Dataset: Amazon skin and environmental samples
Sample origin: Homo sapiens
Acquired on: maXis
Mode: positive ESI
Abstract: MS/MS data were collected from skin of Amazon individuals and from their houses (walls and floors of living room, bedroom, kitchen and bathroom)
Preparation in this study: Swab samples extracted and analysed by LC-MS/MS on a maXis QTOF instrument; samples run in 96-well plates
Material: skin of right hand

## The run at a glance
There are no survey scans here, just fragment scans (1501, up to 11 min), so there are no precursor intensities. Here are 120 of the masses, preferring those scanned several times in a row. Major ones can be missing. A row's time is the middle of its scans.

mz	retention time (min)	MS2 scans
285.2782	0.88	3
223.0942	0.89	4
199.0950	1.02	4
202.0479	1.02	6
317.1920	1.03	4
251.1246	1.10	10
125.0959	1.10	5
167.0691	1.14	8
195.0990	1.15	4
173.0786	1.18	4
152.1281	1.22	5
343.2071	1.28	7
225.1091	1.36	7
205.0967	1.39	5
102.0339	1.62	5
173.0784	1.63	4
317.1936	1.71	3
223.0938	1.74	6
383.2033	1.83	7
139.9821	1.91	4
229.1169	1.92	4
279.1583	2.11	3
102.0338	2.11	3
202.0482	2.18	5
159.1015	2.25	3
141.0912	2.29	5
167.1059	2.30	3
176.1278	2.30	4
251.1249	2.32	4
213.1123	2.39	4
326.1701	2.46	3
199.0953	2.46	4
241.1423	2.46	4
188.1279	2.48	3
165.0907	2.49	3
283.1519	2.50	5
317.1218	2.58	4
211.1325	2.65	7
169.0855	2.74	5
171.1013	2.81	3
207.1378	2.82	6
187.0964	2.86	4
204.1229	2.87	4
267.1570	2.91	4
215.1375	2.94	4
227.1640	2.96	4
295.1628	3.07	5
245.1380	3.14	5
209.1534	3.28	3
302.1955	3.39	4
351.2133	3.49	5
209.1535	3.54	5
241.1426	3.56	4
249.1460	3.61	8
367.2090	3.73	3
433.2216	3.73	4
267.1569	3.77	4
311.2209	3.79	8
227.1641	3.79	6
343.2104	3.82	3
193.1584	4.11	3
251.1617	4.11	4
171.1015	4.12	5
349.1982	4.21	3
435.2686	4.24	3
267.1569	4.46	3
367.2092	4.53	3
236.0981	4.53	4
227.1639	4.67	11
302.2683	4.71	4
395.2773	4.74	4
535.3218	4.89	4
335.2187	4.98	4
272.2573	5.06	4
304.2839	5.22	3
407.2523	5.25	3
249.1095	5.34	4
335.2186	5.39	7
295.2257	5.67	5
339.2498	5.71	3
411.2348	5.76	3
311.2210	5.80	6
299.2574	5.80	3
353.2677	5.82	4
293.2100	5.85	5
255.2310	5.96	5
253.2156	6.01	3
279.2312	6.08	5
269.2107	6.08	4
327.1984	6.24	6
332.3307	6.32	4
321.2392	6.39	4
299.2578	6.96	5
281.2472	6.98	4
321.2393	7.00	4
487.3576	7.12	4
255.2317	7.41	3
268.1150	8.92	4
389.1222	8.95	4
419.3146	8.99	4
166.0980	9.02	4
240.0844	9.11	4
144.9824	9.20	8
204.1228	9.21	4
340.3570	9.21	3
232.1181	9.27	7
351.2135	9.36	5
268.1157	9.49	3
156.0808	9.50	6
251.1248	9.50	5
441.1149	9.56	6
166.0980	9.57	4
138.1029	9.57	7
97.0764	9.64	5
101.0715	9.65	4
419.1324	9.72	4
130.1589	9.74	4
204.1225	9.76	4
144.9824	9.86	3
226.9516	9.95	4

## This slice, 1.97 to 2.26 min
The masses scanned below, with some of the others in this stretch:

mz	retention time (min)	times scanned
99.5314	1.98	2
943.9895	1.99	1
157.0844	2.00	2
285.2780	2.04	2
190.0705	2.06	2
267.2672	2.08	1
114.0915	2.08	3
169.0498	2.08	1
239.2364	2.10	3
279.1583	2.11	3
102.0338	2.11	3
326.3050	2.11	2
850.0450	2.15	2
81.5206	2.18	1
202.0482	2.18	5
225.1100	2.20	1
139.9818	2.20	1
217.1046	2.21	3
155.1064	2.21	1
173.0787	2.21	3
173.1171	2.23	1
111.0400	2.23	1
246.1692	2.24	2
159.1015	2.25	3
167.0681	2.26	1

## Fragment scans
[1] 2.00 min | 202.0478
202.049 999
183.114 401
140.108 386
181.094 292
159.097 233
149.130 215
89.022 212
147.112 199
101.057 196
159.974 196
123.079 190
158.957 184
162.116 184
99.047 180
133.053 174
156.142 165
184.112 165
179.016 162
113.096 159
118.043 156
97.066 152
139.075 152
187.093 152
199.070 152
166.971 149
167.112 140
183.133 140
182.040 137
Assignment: Ion formula probably C9H9NNaO3+. Another ion of the same compound would help confirm this. Much of the strong signal is not assigned to this ion.

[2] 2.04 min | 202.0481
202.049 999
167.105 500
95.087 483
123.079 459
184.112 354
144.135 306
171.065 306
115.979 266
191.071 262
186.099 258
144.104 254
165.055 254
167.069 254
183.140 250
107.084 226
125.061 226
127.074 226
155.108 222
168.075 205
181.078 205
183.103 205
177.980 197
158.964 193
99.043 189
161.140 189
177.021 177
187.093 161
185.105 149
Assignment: Low-mass fragments fit 125.061 C7H9O2+. Formula: undetermined. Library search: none.

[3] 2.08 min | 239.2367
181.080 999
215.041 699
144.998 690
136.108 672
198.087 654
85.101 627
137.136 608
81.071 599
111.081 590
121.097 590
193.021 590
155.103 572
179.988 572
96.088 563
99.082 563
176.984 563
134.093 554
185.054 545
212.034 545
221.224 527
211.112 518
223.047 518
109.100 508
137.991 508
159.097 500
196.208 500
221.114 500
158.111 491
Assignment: Ion formula probably C16H31O+. Much of the strong signal is not assigned to this ion.

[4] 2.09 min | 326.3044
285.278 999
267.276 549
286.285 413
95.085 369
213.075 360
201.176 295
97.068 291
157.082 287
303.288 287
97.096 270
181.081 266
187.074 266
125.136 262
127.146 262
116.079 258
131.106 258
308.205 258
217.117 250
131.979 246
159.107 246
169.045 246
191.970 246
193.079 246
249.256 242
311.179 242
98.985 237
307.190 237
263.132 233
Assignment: Ion formula probably C20H40NO2+. Much of the strong signal is not assigned to this ion.

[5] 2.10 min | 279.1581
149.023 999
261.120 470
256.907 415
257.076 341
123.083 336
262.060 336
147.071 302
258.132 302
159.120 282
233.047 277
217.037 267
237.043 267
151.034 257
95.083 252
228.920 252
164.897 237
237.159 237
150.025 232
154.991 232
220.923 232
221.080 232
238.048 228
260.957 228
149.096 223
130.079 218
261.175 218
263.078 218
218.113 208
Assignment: Composition C16H23O4+; not identified further. A better scan would help confirm this. Much of the strong signal is not assigned to this ion.

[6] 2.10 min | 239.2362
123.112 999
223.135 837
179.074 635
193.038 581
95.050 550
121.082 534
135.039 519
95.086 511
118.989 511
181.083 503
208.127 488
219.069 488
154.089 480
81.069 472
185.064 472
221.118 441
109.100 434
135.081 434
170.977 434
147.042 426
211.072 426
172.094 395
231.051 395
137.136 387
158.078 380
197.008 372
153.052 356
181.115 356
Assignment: Ion formula probably C16H31O+. A better scan would help confirm this. Much of the strong signal is not assigned to this ion.

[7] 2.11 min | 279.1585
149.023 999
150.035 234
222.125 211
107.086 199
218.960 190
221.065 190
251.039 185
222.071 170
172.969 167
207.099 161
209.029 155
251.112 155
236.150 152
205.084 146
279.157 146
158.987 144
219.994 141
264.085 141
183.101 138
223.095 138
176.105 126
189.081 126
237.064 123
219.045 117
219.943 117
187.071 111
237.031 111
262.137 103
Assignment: Ion formula probably C16H23O4+. Much of the strong signal is not assigned to this ion.

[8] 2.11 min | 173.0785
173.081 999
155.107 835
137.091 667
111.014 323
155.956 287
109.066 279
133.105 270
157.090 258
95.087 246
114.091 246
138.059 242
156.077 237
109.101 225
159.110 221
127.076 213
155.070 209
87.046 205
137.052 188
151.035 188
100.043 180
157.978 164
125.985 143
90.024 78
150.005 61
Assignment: Formula: undetermined. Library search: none.

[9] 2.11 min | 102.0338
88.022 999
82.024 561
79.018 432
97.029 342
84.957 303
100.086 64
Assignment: Formula: undetermined. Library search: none.

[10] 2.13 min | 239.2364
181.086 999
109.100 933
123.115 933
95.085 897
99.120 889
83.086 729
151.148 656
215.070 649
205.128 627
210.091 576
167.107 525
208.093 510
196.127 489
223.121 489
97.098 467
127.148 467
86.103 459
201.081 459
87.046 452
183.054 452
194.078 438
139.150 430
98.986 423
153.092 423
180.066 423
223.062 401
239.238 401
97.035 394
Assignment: Ion formula probably C16H31O+. Much of the strong signal is not assigned to this ion.

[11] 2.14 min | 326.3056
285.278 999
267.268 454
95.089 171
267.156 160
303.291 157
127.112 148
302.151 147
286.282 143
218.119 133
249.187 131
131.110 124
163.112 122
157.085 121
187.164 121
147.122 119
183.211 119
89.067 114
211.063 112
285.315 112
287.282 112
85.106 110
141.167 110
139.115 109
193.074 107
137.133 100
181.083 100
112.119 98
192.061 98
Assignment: Composition C20H40NO2+; not identified further. Much of the strong signal is not assigned to this ion.

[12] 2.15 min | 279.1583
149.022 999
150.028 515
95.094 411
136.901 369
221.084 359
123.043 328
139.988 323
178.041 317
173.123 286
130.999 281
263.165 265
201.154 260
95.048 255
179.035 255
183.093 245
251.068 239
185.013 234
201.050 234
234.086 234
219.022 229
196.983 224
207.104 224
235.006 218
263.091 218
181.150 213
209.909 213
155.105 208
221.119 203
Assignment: Composition C16H23O4+; not identified further. A better scan would help confirm this. Much of the strong signal is not assigned to this ion.

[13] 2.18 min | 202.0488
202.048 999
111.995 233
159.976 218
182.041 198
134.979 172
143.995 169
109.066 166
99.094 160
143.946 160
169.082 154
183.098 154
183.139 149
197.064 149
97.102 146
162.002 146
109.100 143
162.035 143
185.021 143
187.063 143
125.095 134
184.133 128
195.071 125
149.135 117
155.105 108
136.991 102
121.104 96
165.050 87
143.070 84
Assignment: Precursor loses NH3 to 185.021. Formula: undetermined. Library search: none.

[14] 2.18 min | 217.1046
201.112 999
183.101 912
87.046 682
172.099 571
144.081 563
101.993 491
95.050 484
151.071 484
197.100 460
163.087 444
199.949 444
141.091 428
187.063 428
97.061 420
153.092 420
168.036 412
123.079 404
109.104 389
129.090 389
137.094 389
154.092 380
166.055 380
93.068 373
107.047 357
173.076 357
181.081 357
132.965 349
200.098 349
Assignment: Formula: undetermined. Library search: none.

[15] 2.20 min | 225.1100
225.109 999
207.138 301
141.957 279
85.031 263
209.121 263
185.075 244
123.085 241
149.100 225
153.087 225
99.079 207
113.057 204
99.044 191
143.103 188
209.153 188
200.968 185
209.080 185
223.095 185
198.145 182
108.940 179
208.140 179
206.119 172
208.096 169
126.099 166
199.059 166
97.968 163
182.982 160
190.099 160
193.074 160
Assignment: Ion formula probably C10H18NaO4+. This spectrum alone may not be enough to confirm it. Much of the strong signal is not assigned to this ion.

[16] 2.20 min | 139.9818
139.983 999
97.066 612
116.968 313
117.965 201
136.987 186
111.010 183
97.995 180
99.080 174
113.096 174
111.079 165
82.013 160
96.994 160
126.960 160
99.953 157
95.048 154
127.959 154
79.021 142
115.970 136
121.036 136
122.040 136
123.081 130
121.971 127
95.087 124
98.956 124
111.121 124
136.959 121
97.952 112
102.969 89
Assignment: Precursor loses H2O to 121.971. Formula: undetermined. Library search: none.

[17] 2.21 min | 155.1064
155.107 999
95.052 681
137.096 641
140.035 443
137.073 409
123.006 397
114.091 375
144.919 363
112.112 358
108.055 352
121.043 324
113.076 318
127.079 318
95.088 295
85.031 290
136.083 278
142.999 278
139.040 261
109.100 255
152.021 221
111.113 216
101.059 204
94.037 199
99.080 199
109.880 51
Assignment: Composition C9H15O2+; not identified further. Much of the strong signal is not assigned to this ion.

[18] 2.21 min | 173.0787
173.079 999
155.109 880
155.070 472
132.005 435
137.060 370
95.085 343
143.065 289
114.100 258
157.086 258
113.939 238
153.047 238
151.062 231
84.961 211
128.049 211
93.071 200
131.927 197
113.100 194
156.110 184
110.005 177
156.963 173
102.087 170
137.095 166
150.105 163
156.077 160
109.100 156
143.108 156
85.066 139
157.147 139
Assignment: Ion formula probably C6H14NaO4+. This spectrum alone may not be enough to confirm it. Much of the strong signal is not assigned to this ion.

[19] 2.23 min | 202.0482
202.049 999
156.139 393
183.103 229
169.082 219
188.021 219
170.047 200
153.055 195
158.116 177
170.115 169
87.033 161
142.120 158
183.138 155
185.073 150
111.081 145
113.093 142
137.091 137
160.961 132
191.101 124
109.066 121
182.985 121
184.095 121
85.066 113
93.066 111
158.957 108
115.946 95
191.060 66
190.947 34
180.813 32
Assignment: Formula: undetermined. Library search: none.

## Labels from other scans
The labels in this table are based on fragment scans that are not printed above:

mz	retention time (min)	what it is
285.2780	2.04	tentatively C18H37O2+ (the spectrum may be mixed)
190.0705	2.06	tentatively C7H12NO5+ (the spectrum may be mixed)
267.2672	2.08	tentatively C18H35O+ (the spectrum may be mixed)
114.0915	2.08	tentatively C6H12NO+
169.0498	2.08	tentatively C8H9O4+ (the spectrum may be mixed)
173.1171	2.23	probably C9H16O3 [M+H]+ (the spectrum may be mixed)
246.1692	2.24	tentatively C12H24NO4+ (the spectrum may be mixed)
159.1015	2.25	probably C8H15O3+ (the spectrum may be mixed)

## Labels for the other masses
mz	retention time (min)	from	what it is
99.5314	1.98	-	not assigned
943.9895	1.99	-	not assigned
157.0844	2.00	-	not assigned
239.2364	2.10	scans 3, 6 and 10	tentatively C16H31O+ (the spectrum may be mixed)
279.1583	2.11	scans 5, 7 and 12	probably C16H23O4+ (the spectrum may be mixed)
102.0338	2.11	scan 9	not assigned
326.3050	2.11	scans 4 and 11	tentatively C20H40NO2+ (the spectrum may be mixed)
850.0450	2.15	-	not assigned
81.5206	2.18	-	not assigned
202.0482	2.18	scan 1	tentatively C9H9NNaO3+ (the spectrum may be mixed)
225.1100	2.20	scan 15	tentatively C10H18NaO4+ (the spectrum may be mixed)
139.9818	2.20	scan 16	not assigned
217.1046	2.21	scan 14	not assigned
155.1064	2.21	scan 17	probably C9H15O2+ (the spectrum may be mixed)
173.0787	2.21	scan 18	tentatively C6H14NaO4+ (the spectrum may be mixed)
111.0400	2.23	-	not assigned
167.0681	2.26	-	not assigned